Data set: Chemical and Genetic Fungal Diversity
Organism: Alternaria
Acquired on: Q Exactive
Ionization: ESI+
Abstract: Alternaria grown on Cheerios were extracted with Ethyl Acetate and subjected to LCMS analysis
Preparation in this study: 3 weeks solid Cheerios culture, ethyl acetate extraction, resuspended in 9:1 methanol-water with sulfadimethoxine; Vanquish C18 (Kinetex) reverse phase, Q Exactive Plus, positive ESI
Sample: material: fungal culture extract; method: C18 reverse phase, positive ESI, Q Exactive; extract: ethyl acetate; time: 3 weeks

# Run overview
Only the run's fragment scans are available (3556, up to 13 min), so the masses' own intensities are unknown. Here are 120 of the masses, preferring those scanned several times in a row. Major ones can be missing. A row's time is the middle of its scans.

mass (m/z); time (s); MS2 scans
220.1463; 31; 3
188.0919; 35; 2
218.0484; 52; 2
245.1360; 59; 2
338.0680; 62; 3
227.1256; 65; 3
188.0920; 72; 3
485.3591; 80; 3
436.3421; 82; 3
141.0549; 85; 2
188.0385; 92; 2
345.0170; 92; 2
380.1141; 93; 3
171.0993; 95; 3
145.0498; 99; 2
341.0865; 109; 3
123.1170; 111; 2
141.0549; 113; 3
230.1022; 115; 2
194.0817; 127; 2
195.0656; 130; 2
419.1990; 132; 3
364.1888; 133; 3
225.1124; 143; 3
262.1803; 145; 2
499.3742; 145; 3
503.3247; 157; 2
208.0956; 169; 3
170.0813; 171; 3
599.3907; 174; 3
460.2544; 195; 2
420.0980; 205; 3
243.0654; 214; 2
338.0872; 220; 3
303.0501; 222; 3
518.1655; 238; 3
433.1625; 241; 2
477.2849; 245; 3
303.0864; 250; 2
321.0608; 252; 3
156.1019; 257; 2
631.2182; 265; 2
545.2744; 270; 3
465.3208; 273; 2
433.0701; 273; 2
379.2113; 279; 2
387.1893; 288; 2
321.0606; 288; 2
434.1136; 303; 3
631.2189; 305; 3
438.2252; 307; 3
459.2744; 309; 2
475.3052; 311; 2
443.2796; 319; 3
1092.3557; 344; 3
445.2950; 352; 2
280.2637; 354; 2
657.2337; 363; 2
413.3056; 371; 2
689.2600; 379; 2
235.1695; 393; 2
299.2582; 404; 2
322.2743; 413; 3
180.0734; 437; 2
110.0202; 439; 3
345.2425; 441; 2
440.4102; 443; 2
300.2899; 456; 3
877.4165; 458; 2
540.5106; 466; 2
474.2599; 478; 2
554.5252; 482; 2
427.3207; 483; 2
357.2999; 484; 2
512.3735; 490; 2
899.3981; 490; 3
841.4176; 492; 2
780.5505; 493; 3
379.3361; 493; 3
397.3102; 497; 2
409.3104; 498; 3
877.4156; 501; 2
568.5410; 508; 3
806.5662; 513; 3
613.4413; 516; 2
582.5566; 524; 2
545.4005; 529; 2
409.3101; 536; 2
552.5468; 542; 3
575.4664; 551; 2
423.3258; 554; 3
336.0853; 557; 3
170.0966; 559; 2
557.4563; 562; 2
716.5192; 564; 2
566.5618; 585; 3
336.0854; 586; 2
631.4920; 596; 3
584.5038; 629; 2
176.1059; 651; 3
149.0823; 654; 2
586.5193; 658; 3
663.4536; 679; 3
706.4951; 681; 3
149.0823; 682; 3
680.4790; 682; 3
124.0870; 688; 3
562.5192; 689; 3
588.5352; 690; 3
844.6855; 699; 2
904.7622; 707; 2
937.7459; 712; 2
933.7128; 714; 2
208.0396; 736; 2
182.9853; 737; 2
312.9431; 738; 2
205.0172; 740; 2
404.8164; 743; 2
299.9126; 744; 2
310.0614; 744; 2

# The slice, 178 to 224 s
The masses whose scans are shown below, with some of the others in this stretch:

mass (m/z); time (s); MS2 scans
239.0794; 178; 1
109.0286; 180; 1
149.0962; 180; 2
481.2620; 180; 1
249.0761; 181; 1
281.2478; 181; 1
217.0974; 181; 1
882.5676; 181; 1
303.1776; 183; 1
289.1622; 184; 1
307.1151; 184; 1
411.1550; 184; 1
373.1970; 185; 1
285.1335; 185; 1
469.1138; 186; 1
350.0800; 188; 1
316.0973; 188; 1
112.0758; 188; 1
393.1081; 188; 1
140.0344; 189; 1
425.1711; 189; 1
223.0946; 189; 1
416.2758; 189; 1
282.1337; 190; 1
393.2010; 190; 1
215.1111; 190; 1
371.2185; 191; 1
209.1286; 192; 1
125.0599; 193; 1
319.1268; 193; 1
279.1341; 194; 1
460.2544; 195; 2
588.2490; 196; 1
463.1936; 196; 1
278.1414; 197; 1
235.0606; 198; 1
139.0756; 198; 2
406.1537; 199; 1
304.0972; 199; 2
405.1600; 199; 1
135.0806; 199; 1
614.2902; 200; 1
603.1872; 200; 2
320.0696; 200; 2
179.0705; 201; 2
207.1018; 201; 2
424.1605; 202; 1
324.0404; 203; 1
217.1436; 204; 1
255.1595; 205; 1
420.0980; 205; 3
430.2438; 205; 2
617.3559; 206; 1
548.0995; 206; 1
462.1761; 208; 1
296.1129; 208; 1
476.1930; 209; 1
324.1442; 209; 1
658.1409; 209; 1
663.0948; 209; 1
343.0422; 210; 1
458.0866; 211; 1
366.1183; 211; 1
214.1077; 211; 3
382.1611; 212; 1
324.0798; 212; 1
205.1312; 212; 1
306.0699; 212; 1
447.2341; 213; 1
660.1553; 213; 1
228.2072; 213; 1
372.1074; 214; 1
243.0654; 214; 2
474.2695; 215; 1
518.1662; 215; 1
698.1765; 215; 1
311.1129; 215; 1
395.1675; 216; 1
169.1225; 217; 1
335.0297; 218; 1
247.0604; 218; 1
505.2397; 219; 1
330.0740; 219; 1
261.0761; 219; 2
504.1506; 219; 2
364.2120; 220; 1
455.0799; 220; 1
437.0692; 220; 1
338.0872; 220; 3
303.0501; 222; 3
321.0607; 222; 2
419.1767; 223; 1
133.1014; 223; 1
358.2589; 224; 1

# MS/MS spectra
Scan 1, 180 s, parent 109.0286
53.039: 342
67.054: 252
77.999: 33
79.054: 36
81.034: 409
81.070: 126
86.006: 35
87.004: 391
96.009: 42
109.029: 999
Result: Tentatively 5-Hydroxymethyl-2-furancarboxaldehyde, O=Cc1ccc(CO)o1 or a related isomer (C6H6O3, [M+H-H2O]+).

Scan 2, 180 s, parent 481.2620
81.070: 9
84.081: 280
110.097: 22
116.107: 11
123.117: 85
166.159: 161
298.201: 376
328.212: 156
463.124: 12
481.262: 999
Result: By mass alone: 166.159 C11H20N+, 123.117 C9H15+, 110.097 C7H12N+, 84.081 C5H10N+.

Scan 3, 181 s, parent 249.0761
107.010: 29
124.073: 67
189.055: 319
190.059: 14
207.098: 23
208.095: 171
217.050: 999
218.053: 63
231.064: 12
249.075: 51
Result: Likely formula C13H12O5 ([M+H]+, ion C13H13O5+).
Fragment ions:
  189.055 C11H9O3+
  217.050 C12H9O4+
  249.075 C13H13O5+ precursor

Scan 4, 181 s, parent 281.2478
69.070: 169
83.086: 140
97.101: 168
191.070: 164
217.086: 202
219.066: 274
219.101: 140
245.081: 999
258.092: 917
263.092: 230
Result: Composition C18H33O2+; not identified further. A better scan would help confirm this. Some main peaks are unassigned, so the spectrum may be mixed.

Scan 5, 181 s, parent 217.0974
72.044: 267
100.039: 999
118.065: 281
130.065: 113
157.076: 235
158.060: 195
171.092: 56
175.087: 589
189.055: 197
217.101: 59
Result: Likely N-Acetyl-beta-oxotryptamine, CC(=O)NCC(=O)c1c[nH]c2ccccc12 (C12H12N2O2, [M+H]+). Likely class: Indoles and derivatives.
Fragment ions:
  72.044 C3H6NO+
  100.039 C4H6NO2+
  118.065 C8H8N+
  130.065 C9H8N+ indolylmethyl (quinolinium)
  157.076 C10H9N2+
  158.060 C10H8NO+
  171.092 C11H11N2+
  175.087 C10H11N2O+
Structure candidates for C12H12N2O2 [M+H]+, most likely first:
  N-Acetyl-beta-oxotryptamine, CC(=O)NCC(=O)c1c[nH]c2ccccc12 0.70
  N-[(1S)-1-(1H-indol-3-yl)-2-oxoethyl]acetamide, CC(=O)NC(C=O)c1c[nH]c2ccccc12 0.04
  something else 0.26

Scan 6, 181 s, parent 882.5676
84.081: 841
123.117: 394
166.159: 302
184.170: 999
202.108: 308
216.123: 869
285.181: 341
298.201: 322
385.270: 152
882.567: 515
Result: By mass alone: 166.159 C11H20N+, 123.117 C9H15+, 84.081 C5H10N+.

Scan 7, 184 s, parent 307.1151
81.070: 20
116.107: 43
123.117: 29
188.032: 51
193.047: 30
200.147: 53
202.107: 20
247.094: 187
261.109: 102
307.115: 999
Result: Likely formula C14H20O6 ([M+Na]+, ion C14H20NaO6+).
Fragment ions:
  81.070 C6H9+
  123.117 C9H15+
  188.032 C7H8O6+•
  193.047 C8H10NaO4+
  247.094 C12H16NaO4+
  261.109 C13H18NaO4+
  307.115 C14H20NaO6+ precursor

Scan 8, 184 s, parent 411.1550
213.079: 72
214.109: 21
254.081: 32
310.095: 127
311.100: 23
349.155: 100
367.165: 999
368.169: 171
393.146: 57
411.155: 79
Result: Likely formula C22H22N2O6 ([M+H]+, ion C22H23N2O6+).
Fragment ions:
  310.095 C17H14N2O4+•
  349.155 C21H21N2O3+
  367.165 C21H23N2O4+
  393.146 C22H21N2O5+
  411.155 C22H23N2O6+ precursor

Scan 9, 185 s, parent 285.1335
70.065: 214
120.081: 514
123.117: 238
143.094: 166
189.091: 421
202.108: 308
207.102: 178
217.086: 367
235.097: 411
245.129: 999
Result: Comes out with scan 7, and together they fit one molecule, C14H20O6, as [M+Na]+ there and [M+H]+ here. From this scan alone: Likely calcium adduct ion: CaC8H25N2O6+.

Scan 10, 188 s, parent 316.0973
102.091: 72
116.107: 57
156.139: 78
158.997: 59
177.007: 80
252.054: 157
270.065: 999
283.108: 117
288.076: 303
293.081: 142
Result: By mass alone: 116.107 C6H14NO+, 102.091 C5H12NO+.

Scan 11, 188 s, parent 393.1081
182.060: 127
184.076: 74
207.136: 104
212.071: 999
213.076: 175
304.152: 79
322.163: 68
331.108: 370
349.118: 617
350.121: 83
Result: Best ion formula, uncertain: C21H17N2O6+.
Fragment ions:
  182.060 C12H8NO+
  184.076 C12H10NO+
  212.071 C13H10NO2+
  331.108 C20H15N2O3+
  349.118 C20H17N2O4+

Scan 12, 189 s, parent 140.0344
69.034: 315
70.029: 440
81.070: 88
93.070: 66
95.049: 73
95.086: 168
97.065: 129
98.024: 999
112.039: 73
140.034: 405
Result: Composition C6H6NO3+; not identified further.
Fragment ions:
  69.034 C4H5O+
  70.029 C3H4NO+
  98.024 C4H4NO2+
  112.039 C5H6NO2+
  140.034 C6H6NO3+ precursor

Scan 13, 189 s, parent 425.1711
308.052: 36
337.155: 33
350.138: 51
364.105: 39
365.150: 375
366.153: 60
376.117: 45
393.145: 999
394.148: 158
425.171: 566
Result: Likely formula C23H24N2O6 ([M+H]+, ion C23H25N2O6+).
Fragment ions:
  350.138 C21H20NO4+
  365.150 C21H21N2O4+
  376.117 C22H18NO5+
  393.145 C22H21N2O5+
  425.171 C23H25N2O6+ precursor

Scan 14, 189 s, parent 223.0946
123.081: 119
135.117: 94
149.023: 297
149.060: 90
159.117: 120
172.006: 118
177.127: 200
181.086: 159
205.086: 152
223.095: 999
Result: Best ion formula, uncertain: C10H16NaO4+. A better scan would help confirm this.

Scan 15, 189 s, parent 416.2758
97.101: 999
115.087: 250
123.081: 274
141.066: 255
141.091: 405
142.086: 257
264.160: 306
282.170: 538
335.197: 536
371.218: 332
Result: Precursor loses C2H7N to 371.218. Candidate ion formulas, none certain: C20H38N3O6+ 0.54. If right, neutral C20H37N3O6, [M+H]+. Under C20H38N3O6+: fragments: 371.218 C18H31N2O6+, 335.197 C18H27N2O4+, 282.170 C15H24NO4+, 142.086 C7H12NO2+, 141.091 C8H13O2+, 141.066 C6H9N2O2+, 123.081 C8H11O+, 115.087 C5H11N2O+, 97.101 C7H13+.

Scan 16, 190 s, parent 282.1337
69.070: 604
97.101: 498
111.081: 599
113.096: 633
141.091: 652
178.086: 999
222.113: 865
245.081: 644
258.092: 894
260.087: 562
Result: Likely formula C14H19NO5 ([M+H]+, ion C14H20NO5+).
Fragment ions:
  69.070 C5H9+
  97.101 C7H13+
  111.081 C7H11O+
  113.096 C7H13O+
  141.091 C8H13O2+
  178.086 C10H12NO2+
  222.113 C12H16NO3+

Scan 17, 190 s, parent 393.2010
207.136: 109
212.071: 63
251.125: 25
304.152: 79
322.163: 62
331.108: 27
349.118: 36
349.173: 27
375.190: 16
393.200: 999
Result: Best ion formula, uncertain: C18H30N2NaO6+.
Fragment ions:
  207.136 C11H20NaO2+
  212.071 C13H10NO2+
  251.125 C12H20NaO4+
  304.152 C15H23NNaO4+
  322.163 C15H25NNaO5+
  349.173 C16H26N2NaO5+
  375.190 C18H28N2NaO5+
  393.200 C18H30N2NaO6+ precursor

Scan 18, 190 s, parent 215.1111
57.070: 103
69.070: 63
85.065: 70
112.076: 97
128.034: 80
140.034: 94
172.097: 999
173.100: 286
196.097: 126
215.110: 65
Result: Likely formula C10H15NO4 ([M+H]+, ion C10H16NO4+). The selected precursor is its M+1 isotope peak.

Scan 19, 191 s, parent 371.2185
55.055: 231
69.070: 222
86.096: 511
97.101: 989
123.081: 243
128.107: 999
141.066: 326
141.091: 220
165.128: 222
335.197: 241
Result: Precursor loses 2 H2O to 335.197. By mass alone: 165.128 C11H17O+, 141.091 C8H13O2+, 141.066 C6H9N2O2+, 128.107 C7H14NO+, 123.081 C8H11O+, 97.101 C7H13+, 86.096 C5H12N+, 69.070 C5H9+, 55.055 C4H7+. Candidate ion formulas, none certain: C18H31N2O6+ 0.24.

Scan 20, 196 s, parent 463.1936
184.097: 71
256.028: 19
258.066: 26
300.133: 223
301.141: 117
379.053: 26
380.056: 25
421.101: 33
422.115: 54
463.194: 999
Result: Precursor loses C6H10O5 to 301.141.

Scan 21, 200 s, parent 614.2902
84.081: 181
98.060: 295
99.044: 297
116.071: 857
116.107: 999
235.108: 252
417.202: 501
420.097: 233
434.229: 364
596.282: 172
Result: Level 4: C33H36FN7O4 | [M+H]+.
Fragment ions:
  84.081 C5H10N+
  98.060 C5H8NO+
  99.044 C5H7O2+
  116.071 C5H10NO2+
  116.107 C6H14NO+
  235.108 C12H15N2O3+
  420.097 C20H13FN6O4+•

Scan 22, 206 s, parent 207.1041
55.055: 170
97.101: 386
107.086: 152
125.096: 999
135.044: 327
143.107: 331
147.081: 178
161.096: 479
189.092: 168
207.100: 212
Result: Likely formula C9H18O3S ([M+H]+, ion C9H19O3S+).
Fragment ions:
  55.055 C4H7+
  97.101 C7H13+
  107.086 C8H11+
  125.096 C8H13O+
  143.107 C8H15O2+
Structure candidates for C9H18O3S [M+H]+, most likely first:
  C[S+]([O-])CCCCCCCC(=O)O (in silico) 0.12
  something else 0.88

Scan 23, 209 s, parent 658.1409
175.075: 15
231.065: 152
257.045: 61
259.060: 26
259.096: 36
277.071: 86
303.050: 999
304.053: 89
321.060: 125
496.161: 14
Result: Composition C30H28NO16+; not identified further. Another ion of the same compound would help confirm this.
Fragment ions:
  231.065 C13H11O4+
  257.045 C14H9O5+
  277.071 C14H13O6+
  303.050 C15H11O7+
  321.060 C15H13O8+

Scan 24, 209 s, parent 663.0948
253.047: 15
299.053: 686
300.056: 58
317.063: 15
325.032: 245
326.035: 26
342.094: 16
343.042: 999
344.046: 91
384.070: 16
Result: Composition C30H24NaO16+; not identified further.
Fragment ions:
  299.053 C14H12NaO6+
  325.032 C15H10NaO7+
  343.042 C15H12NaO8+

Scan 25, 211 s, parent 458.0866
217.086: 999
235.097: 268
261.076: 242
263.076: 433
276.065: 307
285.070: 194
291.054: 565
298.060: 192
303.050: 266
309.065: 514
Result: Candidate ion formulas, none certain: C17H20N3O10S+ 0.64. If right, neutral C17H19N3O10S, [M+H]+. Under C17H20N3O10S+: peaks explained: 309.065 C11H17O8S+, 298.060 C9H16NO8S+, 291.054 C11H15O7S+, 285.070 C15H13N2O2S+, 276.065 C9H14N3O5S+, 263.076 C10H15O8+, 235.097 C13H15O4+, 217.086 C13H13O3+.

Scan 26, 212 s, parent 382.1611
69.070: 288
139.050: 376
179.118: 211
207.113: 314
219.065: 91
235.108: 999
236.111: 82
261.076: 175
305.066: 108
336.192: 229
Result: Candidate ion formulas, none certain: C17H24N3O7+ 0.54. If right, neutral C17H23N3O7, [M+H]+. Under C17H24N3O7+: assigned ions: 261.076 C14H13O5+, 235.108 C12H15N2O3+, 219.065 C12H11O4+, 207.113 C11H15N2O2+, 179.118 C10H15N2O+, 139.050 C6H7N2O2+, 69.070 C5H9+.

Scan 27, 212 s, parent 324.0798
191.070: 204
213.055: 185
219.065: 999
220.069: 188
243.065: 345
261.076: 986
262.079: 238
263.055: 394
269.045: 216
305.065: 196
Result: Likely formula C15H14O8 ([M+H]+, ion C15H15O8+). The selected precursor is its M+1 isotope peak.

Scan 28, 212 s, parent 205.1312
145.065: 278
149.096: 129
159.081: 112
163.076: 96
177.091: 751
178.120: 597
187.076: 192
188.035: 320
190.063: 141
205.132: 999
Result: Best ion formula, uncertain: C10H18N2NaO+. A better scan would help confirm this.

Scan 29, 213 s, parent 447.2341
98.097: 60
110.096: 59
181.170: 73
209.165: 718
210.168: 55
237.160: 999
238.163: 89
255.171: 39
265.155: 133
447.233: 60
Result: Best ion formula, uncertain: C20H35N2O9+. Another ion of the same compound would help confirm this.
Fragment ions:
  98.097 C6H12N+
  110.096 C7H12N+
  181.170 C11H21N2+
  209.165 C12H21N2O+
  237.160 C13H21N2O2+
  265.155 C14H21N2O3+
  447.233 C20H35N2O9+ precursor

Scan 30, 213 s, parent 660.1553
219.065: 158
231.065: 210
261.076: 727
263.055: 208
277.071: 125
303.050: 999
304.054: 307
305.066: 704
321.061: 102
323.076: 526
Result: Best ion formula, uncertain: C30H30NO16+. Another ion of the same compound would help confirm this.
Fragment ions:
  219.065 C12H11O4+
  231.065 C13H11O4+
  261.076 C14H13O5+
  263.055 C13H11O6+
  277.071 C14H13O6+
  303.050 C15H11O7+
  305.066 C15H13O7+
  321.061 C15H13O8+
  323.076 C15H15O8+

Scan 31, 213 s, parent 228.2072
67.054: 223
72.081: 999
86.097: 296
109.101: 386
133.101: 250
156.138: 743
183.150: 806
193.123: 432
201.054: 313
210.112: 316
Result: Composition C12H26N3O+; not identified further. A better scan would help confirm this.
Fragment ions:
  67.054 C5H7+
  72.081 C4H10N+
  86.097 C5H12N+
  109.101 C8H13+
  156.138 C9H18NO+
  183.150 C10H19N2O+

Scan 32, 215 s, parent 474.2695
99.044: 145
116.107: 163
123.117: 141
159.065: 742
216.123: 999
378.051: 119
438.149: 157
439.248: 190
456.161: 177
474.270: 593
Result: Likely formula C23H39NO9 ([M+H]+, ion C23H40NO9+). A better scan would help confirm this.
Fragment ions:
  99.044 C5H7O2+
  116.107 C6H14NO+
  123.117 C9H15+
  159.065 C7H11O4+
  216.123 C10H18NO4+
  474.270 C23H40NO9+ precursor
Structure candidates for C23H39NO9 [M+H]+, most likely first:
  COC(=O)CCC(=O)OCCOCCN1C(C)(C)CC(OC(=O)CCC(=O)OC)CC1(C)C (in silico) 0.18
  something else 0.82

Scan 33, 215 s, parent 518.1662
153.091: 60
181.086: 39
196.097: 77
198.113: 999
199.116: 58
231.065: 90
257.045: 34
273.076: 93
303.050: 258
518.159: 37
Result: Best ion formula, uncertain: C25H28NO11+. Another ion of the same compound would help confirm this.
Fragment ions:
  153.091 C9H13O2+
  196.097 C10H14NO3+
  198.113 C10H16NO3+
  231.065 C13H11O4+
  273.076 C15H13O5+
  303.050 C15H11O7+

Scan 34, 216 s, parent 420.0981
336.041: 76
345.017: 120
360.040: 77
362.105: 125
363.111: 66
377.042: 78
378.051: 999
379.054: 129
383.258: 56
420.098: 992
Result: Likely iron adduct ion: FeC18H24N2O6+.

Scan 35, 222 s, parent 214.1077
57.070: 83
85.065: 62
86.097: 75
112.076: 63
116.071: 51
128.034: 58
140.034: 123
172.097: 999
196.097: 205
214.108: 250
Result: Likely formula C10H15NO4 ([M+H]+, ion C10H16NO4+).
Fragment ions:
  57.070 C4H9+
  85.065 C5H9O+
  86.097 C5H12N+
  112.076 C6H10NO+
  116.071 C5H10NO2+
  128.034 C5H6NO3+
  140.034 C6H6NO3+
  172.097 C8H14NO3+
  196.097 C10H14NO3+
  214.108 C10H16NO4+ precursor

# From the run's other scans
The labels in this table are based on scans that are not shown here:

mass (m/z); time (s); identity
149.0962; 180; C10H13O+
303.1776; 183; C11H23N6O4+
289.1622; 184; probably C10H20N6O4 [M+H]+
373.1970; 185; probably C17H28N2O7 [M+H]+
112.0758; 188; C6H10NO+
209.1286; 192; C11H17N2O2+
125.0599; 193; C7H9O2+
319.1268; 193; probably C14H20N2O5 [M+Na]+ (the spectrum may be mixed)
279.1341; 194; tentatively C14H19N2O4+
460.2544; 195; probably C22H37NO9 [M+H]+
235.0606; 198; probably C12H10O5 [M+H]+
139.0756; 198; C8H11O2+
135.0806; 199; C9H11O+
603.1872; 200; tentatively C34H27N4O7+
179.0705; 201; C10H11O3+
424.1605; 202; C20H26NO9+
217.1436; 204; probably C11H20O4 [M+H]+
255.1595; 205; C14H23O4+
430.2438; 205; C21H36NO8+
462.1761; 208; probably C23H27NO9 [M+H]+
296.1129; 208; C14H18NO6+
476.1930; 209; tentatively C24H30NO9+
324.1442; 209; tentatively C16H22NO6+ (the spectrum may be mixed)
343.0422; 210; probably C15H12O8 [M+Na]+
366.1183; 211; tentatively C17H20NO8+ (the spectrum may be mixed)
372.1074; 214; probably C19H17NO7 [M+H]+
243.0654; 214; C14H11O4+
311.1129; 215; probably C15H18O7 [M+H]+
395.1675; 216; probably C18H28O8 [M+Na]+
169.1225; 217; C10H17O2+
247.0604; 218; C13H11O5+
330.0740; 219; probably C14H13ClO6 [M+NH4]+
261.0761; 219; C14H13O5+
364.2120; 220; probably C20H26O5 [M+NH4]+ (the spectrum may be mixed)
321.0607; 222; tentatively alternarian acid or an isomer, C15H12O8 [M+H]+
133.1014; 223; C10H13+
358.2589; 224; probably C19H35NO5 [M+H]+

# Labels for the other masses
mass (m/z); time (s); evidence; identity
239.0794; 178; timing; probably [M+Na]+ of the molecule that gives 217.0974 (likely N-Acetyl-beta-oxotryptamine)
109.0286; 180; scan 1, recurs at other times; tentatively 5-Hydroxymethyl-2-furancarboxaldehyde or an isomer, C6H6O3 [M+H-H2O]+ (perhaps background, or a peak's tail)
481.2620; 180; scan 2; unassigned
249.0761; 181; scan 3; probably C13H12O5 [M+H]+
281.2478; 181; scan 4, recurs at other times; probably C18H33O2+ (the spectrum may be mixed) (perhaps background, or a peak's tail)
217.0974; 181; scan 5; likely N-Acetyl-beta-oxotryptamine, C12H12N2O2 [M+H]+
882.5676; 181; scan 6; unassigned
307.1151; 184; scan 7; probably C14H20O6 [M+Na]+
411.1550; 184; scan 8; probably C22H22N2O6 [M+H]+
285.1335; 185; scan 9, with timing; probably [M+H]+ of the molecule that gives 307.1151 (C14H20O6)
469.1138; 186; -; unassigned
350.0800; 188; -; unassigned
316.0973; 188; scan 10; unassigned
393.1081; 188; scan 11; tentatively C21H17N2O6+
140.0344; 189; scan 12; C6H6NO3+
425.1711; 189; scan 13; probably C23H24N2O6 [M+H]+
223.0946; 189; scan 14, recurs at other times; tentatively C10H16NaO4+ (perhaps background, or a peak's tail)
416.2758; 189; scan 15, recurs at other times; unassigned (perhaps background, or a peak's tail)
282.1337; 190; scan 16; probably C14H19NO5 [M+H]+
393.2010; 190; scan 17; tentatively C18H30N2NaO6+
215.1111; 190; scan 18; perhaps an isotope peak of C10H16NO4+
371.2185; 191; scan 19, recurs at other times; unassigned (perhaps background, or a peak's tail)
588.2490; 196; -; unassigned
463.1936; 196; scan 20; unassigned
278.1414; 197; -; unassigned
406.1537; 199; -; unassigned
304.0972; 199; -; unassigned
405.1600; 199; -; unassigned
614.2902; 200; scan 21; probably C33H36FN7O4 [M+H]+
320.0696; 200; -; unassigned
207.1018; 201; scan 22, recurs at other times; probably C9H18O3S [M+H]+ (perhaps background, or a peak's tail)
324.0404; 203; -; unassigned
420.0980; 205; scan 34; probably an iron adduct ion
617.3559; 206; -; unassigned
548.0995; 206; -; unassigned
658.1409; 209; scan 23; probably C30H28NO16+
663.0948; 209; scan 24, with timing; probably [2M+Na]+ of the molecule that gives 343.0422 (C15H12O8)
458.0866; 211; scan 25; unassigned
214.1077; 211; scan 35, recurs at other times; probably C10H15NO4 [M+H]+ (perhaps background, or a peak's tail)
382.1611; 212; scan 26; unassigned
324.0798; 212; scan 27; perhaps an isotope peak of C15H15O8+
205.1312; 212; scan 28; tentatively C10H18N2NaO+
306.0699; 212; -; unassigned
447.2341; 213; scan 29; tentatively C20H35N2O9+
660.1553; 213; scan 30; tentatively C30H30NO16+
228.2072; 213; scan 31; probably C12H26N3O+
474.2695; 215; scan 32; probably C23H39NO9 [M+H]+
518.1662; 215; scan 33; tentatively C25H28NO11+
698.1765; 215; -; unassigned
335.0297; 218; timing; probably [M+Na]+ of the molecule that gives 330.0740 (C14H13ClO6)
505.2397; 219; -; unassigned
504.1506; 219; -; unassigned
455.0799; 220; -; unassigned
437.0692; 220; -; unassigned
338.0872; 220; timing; probably [M+NH4]+ of the molecule that gives 321.0607 (tentatively alternarian acid or an isomer)
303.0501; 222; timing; probably [M+H-H2O]+ of the molecule that gives 321.0607 (tentatively alternarian acid or an isomer)
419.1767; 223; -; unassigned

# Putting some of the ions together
- At 181 s, 2 masses probably come from one molecule, likely N-Acetyl-beta-oxotryptamine (C12H12N2O2): 217.0974 [M+H]+ and 239.0794 [M+Na]+.
- At 184 s, 2 masses probably come from one molecule, C14H20O6: 307.1151 [M+Na]+ and 285.1335 [M+H]+.
- At 210 s, 2 masses probably come from one molecule, C15H12O8: 343.0422 [M+Na]+ and 663.0948 [2M+Na]+.
- At 219 s, 2 masses probably come from one molecule, C14H13ClO6: 330.0740 [M+NH4]+ and 335.0297 [M+Na]+.
- At 222 s, 3 masses probably come from one molecule, tentatively alternarian acid or an isomer (C15H12O8): 321.0607 [M+H]+, 338.0872 [M+NH4]+ and 303.0501 [M+H-H2O]+.